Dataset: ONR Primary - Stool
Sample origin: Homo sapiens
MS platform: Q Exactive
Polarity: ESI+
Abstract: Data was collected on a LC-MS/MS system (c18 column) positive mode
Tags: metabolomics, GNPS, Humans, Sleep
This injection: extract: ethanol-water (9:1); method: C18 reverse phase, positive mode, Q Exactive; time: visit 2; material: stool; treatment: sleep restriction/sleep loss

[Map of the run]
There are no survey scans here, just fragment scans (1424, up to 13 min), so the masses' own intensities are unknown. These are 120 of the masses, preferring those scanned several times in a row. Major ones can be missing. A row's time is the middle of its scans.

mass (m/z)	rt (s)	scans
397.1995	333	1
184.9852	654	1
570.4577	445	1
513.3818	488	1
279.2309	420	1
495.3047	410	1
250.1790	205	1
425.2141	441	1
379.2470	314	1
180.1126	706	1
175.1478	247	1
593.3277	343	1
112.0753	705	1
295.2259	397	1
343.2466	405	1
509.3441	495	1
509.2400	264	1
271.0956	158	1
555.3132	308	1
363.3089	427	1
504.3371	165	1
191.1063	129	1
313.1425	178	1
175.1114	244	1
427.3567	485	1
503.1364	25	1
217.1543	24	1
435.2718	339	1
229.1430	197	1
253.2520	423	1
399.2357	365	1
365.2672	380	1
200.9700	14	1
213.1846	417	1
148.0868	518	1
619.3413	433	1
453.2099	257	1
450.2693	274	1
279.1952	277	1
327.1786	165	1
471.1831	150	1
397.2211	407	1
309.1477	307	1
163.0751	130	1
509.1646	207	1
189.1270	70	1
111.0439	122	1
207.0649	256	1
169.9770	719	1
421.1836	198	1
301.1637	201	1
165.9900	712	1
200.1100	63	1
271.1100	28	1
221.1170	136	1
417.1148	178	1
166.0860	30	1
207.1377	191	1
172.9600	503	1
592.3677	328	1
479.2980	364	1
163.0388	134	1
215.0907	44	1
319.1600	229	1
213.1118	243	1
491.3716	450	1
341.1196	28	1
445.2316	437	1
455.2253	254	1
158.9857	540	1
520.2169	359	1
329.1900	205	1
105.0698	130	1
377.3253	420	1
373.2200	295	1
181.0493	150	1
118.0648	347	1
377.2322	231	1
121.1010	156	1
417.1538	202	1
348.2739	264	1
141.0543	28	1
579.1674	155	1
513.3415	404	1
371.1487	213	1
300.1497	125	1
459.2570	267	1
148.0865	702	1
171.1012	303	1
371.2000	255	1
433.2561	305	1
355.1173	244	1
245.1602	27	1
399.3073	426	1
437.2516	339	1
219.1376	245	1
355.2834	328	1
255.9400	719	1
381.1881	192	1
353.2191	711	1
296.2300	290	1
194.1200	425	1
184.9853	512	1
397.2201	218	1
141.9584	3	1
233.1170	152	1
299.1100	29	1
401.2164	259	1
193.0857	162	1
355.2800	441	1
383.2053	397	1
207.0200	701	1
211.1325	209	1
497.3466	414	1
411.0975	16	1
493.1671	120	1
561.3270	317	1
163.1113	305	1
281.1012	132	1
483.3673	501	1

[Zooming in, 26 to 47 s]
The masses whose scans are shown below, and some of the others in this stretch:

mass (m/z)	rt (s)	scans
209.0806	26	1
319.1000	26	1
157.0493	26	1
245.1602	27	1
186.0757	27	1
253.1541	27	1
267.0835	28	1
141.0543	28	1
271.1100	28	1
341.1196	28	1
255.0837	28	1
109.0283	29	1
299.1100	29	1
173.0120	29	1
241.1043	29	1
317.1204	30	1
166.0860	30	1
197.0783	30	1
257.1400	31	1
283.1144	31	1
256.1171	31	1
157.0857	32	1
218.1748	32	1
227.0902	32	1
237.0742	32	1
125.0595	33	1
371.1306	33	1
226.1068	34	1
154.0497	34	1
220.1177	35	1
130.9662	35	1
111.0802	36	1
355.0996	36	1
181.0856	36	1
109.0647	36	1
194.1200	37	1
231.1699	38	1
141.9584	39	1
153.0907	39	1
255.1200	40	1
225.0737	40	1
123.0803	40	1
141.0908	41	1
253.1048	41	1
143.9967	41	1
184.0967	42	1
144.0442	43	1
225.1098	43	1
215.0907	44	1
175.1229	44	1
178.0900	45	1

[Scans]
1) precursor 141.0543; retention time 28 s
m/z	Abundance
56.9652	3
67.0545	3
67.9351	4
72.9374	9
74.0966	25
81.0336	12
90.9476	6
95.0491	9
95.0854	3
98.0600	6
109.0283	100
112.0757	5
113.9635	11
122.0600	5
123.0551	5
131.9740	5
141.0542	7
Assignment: Likely formula C7H8O3 ([M+H]+, ion C7H9O3+).
Structure candidates for C7H8O3 [M+H]+, most likely first: 2-Methoxyhydroquinone, COc1cc(O)ccc1O (0.27) | 3-Methoxycatechol, COc1cccc(O)c1O (0.05) | 4-methoxybenzene-1,3-diol, COc1ccc(O)cc1O (0.05) | 2-methoxyresorcinol, COc1c(O)cccc1O (0.04) | methyl (2E,4E)-6-oxohexa-2,4-dienoate, COC(=O)C=CC=CC=O (0.04) | none of these (0.55)
Annotated peaks: 81.0336 C5H5O+ | 95.0491 C6H7O+ | 109.0283 C6H5O2+ | 141.0542 C7H9O3+ (precursor)

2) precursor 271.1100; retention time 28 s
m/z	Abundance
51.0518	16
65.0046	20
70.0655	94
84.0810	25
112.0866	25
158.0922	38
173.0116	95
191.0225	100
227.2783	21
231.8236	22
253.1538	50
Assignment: By mass alone: 84.0810 C5H10N+, 70.0655 C4H8N+.

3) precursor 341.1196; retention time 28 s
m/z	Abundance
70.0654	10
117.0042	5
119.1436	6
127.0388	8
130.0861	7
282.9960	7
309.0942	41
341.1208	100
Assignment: Precursor loses CH4O to 309.0942. By mass alone: 130.0861 C6H12NO2+, 127.0388 C6H7O3+, 70.0654 C4H8N+.

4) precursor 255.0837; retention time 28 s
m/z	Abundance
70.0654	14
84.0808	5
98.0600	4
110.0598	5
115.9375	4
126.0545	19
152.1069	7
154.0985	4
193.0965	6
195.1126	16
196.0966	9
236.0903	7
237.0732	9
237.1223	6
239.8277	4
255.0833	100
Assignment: Precursor loses H2O to 237.0732. By mass alone: 110.0598 C6H8NO+, 98.0600 C5H8NO+, 84.0808 C5H10N+, 70.0654 C4H8N+.

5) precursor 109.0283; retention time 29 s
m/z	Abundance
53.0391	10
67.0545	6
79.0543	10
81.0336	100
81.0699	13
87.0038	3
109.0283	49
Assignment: Ion formula C6H5O2+; adduct and structure open.
Structure candidates, most likely first: 1,4-benzoquinone, O=C1C=CC(=O)C=C1 as [M+H]+ (0.27) | 5-Hydroxymethyl-2-furancarboxaldehyde, O=Cc1ccc(CO)o1 as [M+H-H2O]+ (0.10) | 1,2-Benzoquinone, O=C1C=CC=CC1=O as [M+H]+ (0.06) | none of these (0.57)
Annotated peaks: 53.0391 C4H5+ | 81.0336 C5H5O+ | 109.0283 C6H5O2+ (precursor)

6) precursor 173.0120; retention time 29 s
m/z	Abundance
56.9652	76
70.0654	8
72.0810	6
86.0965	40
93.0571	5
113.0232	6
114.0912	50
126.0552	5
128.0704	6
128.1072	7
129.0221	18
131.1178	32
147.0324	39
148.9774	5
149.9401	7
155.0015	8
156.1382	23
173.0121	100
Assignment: Precursor loses H2O to 155.0015, CO2 to 129.0221. By mass alone: 113.0232 C5H5O3+.

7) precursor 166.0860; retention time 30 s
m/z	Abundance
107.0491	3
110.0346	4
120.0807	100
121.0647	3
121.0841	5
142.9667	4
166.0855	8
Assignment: Ion formula C9H12NO2+; adduct and structure open. Class: Carboxylic acids and derivatives.
Annotated peaks: 120.0807 C8H10N+ | 166.0855 C9H12NO2+ (precursor)

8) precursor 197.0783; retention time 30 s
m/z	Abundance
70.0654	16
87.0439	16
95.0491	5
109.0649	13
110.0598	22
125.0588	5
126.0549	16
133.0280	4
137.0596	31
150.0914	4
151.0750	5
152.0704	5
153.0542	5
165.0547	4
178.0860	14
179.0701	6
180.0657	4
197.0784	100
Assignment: By mass alone: 153.0542 C8H9O3+, 152.0704 C8H10NO2+, 126.0549 C6H8NO2+, 87.0439 C4H7O2+.

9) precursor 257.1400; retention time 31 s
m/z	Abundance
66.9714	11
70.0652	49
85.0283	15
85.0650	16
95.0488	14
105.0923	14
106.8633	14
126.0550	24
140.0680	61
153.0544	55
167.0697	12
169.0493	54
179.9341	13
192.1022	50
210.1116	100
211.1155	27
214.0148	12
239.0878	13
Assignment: By mass alone: 153.0544 C8H9O3+, 95.0488 C6H7O+, 85.0650 C5H9O+, 85.0283 C4H5O2+, 70.0652 C4H8N+.

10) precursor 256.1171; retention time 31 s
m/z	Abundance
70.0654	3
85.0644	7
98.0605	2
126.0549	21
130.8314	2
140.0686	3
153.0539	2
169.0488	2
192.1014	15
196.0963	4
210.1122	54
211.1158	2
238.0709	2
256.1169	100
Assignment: Likely formula C12H17NO5 ([M+H]+, ion C12H18NO5+).
Annotated peaks: 70.0654 C4H8N+ | 85.0644 C5H9O+ | 126.0549 C6H8NO2+ | 192.1014 C11H14NO2+ | 196.0963 C10H14NO3+ | 210.1122 C11H16NO3+ | 256.1169 C12H18NO5+ (precursor)

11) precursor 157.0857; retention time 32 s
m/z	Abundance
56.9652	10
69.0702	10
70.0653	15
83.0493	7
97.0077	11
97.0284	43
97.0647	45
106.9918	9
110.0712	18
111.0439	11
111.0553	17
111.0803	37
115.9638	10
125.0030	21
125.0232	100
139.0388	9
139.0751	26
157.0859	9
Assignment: Precursor loses H2O to 139.0751, CH2O2 to 111.0803, C2H6O to 111.0439, C2H4O2 to 97.0647. By mass alone: 111.0803 C7H11O+, 111.0553 C5H7N2O+, 111.0439 C6H7O2+, 110.0712 C5H8N3+, 97.0647 C6H9O+, 97.0284 C5H5O2+, 83.0493 C5H7O+, 69.0702 C5H9+.

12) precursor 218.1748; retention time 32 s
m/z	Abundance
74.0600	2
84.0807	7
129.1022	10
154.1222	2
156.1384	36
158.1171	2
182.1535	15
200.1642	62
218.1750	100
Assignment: Likely formula C11H23NO3 ([M+H]+, ion C11H24NO3+).
Annotated peaks: 84.0807 C5H10N+ | 156.1384 C9H18NO+ | 182.1535 C11H20NO+ | 200.1642 C11H22NO2+ | 218.1750 C11H24NO3+ (precursor)

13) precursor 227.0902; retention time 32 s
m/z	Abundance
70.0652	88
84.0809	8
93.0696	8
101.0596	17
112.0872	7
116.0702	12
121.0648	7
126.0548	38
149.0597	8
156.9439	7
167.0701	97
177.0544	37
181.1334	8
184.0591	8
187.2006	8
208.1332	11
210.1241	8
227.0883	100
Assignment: Precursor loses C2H4O2 to 167.0701. By mass alone: 121.0648 C8H9O+, 116.0702 C5H10NO2+, 112.0872 C5H10N3+, 101.0596 C5H9O2+, 93.0696 C7H9+, 84.0809 C5H10N+, 70.0652 C4H8N+.

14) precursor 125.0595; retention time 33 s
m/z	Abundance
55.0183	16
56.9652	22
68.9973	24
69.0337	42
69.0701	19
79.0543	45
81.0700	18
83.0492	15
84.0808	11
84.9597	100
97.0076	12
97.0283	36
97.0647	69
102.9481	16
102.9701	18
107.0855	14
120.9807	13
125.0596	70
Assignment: Precursor loses CO to 97.0647, C2H4 to 97.0283, CH2O2 to 79.0543, C4H8 to 68.9973. By mass alone: 97.0647 C6H9O+, 97.0283 C5H5O2+, 83.0492 C5H7O+, 81.0700 C6H9+, 79.0543 C6H7+, 69.0701 C5H9+, 69.0337 C4H5O+, 55.0183 C3H3O+.

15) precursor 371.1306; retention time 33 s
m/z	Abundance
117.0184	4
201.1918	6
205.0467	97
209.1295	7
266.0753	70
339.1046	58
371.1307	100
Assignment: Precursor loses CH4O to 339.1046. Formula candidates: C15H24NaO9+ 0.69. Top candidate: [M+Na]+ of C15H24O9. Assuming C15H24NaO9+: peaks explained: 339.1046 C14H20NaO8+, 205.0467 C9H10NaO4+, 117.0184 C4H5O4+.

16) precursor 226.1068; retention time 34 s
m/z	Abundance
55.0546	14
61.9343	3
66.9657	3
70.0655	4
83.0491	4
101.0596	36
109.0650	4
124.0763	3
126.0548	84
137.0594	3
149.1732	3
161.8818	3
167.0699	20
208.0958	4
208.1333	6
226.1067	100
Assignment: Likely formula C11H15NO4 ([M+H]+, ion C11H16NO4+).
Structure candidates for C11H15NO4 [M+H]+, most likely first: 5-(3-hydroxy-2-methyl-4-oxo-1-pyridinyl)pentanoic acid, Cc1c(O)c(=O)ccn1CCCCC(=O)O (0.11) | none of these (0.89)
Annotated peaks: 55.0546 C4H7+ | 70.0655 C4H8N+ | 83.0491 C5H7O+ | 101.0596 C5H9O2+ | 109.0650 C7H9O+ | 124.0763 C7H10NO+ | 126.0548 C6H8NO2+ | 137.0594 C8H9O2+ | 167.0699 C9H11O3+ | 208.0958 C11H14NO3+ | 226.1067 C11H16NO4+ (precursor)

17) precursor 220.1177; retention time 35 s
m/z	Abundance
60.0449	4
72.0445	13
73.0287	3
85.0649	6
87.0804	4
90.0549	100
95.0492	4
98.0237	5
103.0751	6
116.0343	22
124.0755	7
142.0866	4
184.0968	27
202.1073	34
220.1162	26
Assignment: Neutral formula C9H17NO5 ([M+H]+); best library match pantothenic acid, SMILES CC(C)(CO)C(O)C(=O)NCCC(=O)O.
Annotated peaks: 72.0445 C3H6NO+ | 73.0287 C3H5O2+ | 85.0649 C5H9O+ | 87.0804 C5H11O+ | 90.0549 C3H8NO2+ | 95.0492 C6H7O+ | 98.0237 C4H4NO2+ | 103.0751 C5H11O2+ | 116.0343 C4H6NO3+ | 124.0755 C7H10NO+ | 142.0866 C7H12NO2+ | 184.0968 C9H14NO3+ | 202.1073 C9H16NO4+ | 220.1162 C9H18NO5+ (precursor)

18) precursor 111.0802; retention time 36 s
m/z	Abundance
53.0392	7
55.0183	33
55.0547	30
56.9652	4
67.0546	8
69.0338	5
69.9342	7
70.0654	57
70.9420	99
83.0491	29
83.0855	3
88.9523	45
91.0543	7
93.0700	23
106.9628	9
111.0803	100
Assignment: Precursor loses H2O to 93.0700, C2H4 to 83.0491, C4H8 to 55.0183. By mass alone: 93.0700 C7H9+, 83.0491 C5H7O+, 70.0654 C4H8N+, 67.0546 C5H7+, 55.0547 C4H7+, 55.0183 C3H3O+.

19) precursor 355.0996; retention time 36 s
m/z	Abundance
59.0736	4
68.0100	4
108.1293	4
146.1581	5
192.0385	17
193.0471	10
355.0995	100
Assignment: Tentative composition C14H20NaO9+.
Structure candidates for C14H20O9 [M+Na]+, most likely first: Koaburaside, COc1cc(OC2OC(CO)C(O)C(O)C2O)cc(OC)c1O (0.27) | COc1ccc(O)c(OC2OC(CO)C(O)C(O)C2O)c1OC (0.09) | COc1c(OC2OC(CO)C(O)C(O)C2O)ccc(CO)c1O (0.05) | none of these (0.59)
Annotated peaks: 192.0385 C8H9NaO4+• | 193.0471 C8H10NaO4+ | 355.0995 C14H20NaO9+ (precursor)

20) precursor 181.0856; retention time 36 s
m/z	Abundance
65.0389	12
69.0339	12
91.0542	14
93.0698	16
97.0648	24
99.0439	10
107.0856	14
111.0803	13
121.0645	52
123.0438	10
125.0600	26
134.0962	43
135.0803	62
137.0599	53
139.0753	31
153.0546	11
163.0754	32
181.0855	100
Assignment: Ion formula C10H13O3+; adduct and structure open.
Annotated peaks: 65.0389 C5H5+ | 69.0339 C4H5O+ | 91.0542 C7H7+ | 93.0698 C7H9+ | 97.0648 C6H9O+ | 99.0439 C5H7O2+ | 107.0856 C8H11+ | 111.0803 C7H11O+ | 121.0645 C8H9O+ | 123.0438 C7H7O2+ | 125.0600 C7H9O2+ | 135.0803 C9H11O+ | 137.0599 C8H9O2+ | 139.0753 C8H11O2+ | 153.0546 C8H9O3+ | 163.0754 C10H11O2+ | 181.0855 C10H13O3+ (precursor)

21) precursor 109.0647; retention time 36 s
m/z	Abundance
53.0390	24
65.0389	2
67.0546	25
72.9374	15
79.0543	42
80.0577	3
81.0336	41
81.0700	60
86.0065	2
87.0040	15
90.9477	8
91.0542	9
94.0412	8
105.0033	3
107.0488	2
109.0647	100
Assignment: Ion formula C7H9O+; adduct and structure open.
Annotated peaks: 53.0390 C4H5+ | 67.0546 C5H7+ | 79.0543 C6H7+ | 81.0336 C5H5O+ | 81.0700 C6H9+ | 91.0542 C7H7+ | 94.0412 C6H6O+• | 109.0647 C7H9O+ (precursor)

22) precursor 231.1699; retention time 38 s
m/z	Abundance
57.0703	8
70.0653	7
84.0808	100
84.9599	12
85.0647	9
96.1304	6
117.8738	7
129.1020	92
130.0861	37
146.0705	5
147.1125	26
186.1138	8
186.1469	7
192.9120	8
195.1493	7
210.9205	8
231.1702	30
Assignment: Likely formula C11H22N2O3 ([M+H]+, ion C11H23N2O3+).
Structure candidates for C11H22N2O3 [M+H]+, most likely first: 6-amino-2-(3-methylbutanoylamino)hexanoic acid, CC(C)CC(=O)NC(CCCCN)C(=O)O (0.12) | Lys-C5:0, CCCCC(=O)NC(CCCCN)C(=O)O (in silico) (0.12) | 2-amino-6-(pentanoylamino)hexanoic acid, CCCCC(=O)NCCCCC(N)C(=O)O (in silico) (0.03) | none of these (0.73)
Annotated peaks: 57.0703 C4H9+ | 70.0653 C4H8N+ | 84.0808 C5H10N+ | 85.0647 C5H9O+ | 129.1020 C6H13N2O+ | 130.0861 C6H12NO2+ | 147.1125 C6H15N2O2+ | 195.1493 C11H19N2O+ | 231.1702 C11H23N2O3+ (precursor)

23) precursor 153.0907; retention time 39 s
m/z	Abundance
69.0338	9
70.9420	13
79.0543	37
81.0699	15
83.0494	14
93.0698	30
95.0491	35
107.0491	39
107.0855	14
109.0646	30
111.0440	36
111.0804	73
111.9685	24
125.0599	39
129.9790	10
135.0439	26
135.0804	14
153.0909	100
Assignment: Likely formula C9H12O2 ([M+H]+, ion C9H13O2+).
Structure candidates for C9H12O2 [M+H]+, most likely first: Cc1ccc(C(C)CC=O)o1 (0.17) | none of these (0.83)
Annotated peaks: 69.0338 C4H5O+ | 79.0543 C6H7+ | 81.0699 C6H9+ | 83.0494 C5H7O+ | 93.0698 C7H9+ | 95.0491 C6H7O+ | 107.0491 C7H7O+ | 107.0855 C8H11+ | 109.0646 C7H9O+ | 111.0440 C6H7O2+ | 111.0804 C7H11O+ | 125.0599 C7H9O2+ | 135.0804 C9H11O+ | 153.0909 C9H13O2+ (precursor)

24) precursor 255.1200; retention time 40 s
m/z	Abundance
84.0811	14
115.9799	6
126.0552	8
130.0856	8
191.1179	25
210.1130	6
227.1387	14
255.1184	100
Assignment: By mass alone: 84.0811 C5H10N+.

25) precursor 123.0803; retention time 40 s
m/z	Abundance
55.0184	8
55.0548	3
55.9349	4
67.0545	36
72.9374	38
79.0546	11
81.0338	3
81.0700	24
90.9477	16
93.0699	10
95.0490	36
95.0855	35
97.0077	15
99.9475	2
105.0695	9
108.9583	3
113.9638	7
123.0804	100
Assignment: Ion formula C8H11O+; adduct and structure open.
Annotated peaks: 55.0184 C3H3O+ | 55.0548 C4H7+ | 67.0545 C5H7+ | 79.0546 C6H7+ | 81.0338 C5H5O+ | 81.0700 C6H9+ | 93.0699 C7H9+ | 95.0490 C6H7O+ | 95.0855 C7H11+ | 105.0695 C8H9+ | 123.0804 C8H11O+ (precursor)

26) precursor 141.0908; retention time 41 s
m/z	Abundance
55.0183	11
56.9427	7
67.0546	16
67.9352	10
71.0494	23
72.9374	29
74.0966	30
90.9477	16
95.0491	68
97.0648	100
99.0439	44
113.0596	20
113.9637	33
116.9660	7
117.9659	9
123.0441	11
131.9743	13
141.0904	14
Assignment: Ion formula C8H13O2+; adduct and structure open.
Structure candidates for C8H12O2 [M+H]+, most likely first: ethyl sorbate, CC=CC=CC(=O)OCC (0.25) | 3-ethenyl-2-methyl-2,6-dihydropyran-3-ol, C=CC1(O)C=CCOC1C (0.06) | 6-ethyl-2-methyl-3,4-dihydro-2H-pyran-4-one, CCC1=CC(=O)CC(C)O1 (0.05) | Cc1cocc1CC(C)O (in silico) (0.03) | none of these (0.61)
Annotated peaks: 55.0183 C3H3O+ | 67.0546 C5H7+ | 71.0494 C4H7O+ | 95.0491 C6H7O+ | 97.0648 C6H9O+ | 99.0439 C5H7O2+ | 113.0596 C6H9O2+ | 141.0904 C8H13O2+ (precursor)

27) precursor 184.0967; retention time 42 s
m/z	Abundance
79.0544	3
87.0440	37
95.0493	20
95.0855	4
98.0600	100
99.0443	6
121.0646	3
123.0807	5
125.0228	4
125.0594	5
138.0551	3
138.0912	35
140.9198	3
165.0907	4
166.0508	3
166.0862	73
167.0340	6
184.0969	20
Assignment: Ion formula C9H14NO3+; adduct and structure open.
Structure candidates for C9H13NO3 [M+H]+, most likely first: 4-(pent-4-ynoylamino)butanoic acid, C#CCCC(=O)NCCCC(=O)O (0.11) | none of these (0.89)
Annotated peaks: 87.0440 C4H7O2+ | 95.0493 C6H7O+ | 95.0855 C7H11+ | 98.0600 C5H8NO+ | 99.0443 C5H7O2+ | 123.0807 C8H11O+ | 125.0594 C7H9O2+ | 138.0912 C8H12NO+ | 166.0862 C9H12NO2+ | 184.0969 C9H14NO3+ (precursor)

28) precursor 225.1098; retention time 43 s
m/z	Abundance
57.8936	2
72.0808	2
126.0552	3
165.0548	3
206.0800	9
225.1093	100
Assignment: By mass alone: 72.0808 C4H10N+.

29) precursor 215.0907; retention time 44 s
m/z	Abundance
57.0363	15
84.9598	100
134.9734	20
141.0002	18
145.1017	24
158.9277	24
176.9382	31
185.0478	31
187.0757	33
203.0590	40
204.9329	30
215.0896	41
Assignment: Tentative composition C10H15O5+. Another ion of the same compound would help confirm this.

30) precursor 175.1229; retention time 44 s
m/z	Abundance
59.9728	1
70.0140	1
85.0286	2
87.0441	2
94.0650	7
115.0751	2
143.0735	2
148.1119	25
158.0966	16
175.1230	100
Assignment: Likely formula C11H14N2 ([M+H]+, ion C11H15N2+).
Annotated peaks: 94.0650 C6H8N+ | 148.1119 C10H14N+ | 158.0966 C11H12N+ | 175.1230 C11H15N2+ (precursor)

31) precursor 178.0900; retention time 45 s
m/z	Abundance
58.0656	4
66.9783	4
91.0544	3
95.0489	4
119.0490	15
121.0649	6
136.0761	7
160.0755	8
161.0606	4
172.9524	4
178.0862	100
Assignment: By mass alone: 58.0656 C3H8N+.

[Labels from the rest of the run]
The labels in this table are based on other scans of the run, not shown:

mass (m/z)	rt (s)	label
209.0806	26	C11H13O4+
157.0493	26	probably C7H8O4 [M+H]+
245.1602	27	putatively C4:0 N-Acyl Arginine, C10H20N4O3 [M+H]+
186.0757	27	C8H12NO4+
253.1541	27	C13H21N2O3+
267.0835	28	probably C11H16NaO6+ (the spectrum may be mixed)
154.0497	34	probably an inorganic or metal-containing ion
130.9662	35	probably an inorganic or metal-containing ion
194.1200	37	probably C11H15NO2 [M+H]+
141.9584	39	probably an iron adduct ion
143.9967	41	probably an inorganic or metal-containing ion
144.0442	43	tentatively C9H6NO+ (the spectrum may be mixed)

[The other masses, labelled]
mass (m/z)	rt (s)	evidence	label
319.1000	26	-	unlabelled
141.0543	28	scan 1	probably C7H8O3 [M+H]+
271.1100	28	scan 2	unlabelled
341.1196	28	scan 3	unlabelled
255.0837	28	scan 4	unlabelled
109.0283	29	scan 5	C6H5O2+
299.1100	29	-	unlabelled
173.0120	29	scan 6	unlabelled
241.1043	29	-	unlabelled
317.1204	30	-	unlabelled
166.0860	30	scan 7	C9H12NO2+
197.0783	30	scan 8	unlabelled
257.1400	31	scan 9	unlabelled
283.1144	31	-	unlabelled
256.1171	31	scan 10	probably C12H17NO5 [M+H]+
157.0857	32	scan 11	unlabelled
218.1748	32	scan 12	probably C11H23NO3 [M+H]+
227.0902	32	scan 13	unlabelled
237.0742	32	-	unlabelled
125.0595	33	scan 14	unlabelled
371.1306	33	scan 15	unlabelled
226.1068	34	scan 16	probably C11H15NO4 [M+H]+
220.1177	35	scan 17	putatively pantothenic acid, C9H17NO5 [M+H]+
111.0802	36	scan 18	unlabelled
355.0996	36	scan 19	tentatively C14H20NaO9+
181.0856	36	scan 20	C10H13O3+
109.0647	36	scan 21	C7H9O+
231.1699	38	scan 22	probably C11H22N2O3 [M+H]+
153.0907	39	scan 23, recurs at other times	probably C9H12O2 [M+H]+ (perhaps background, or a peak's tail)
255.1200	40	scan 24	unlabelled
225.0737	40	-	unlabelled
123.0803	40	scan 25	C8H11O+
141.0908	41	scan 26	C8H13O2+
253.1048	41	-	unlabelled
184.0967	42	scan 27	C9H14NO3+
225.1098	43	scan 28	unlabelled
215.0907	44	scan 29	tentatively C10H15O5+
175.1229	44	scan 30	probably C11H14N2 [M+H]+
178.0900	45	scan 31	unlabelled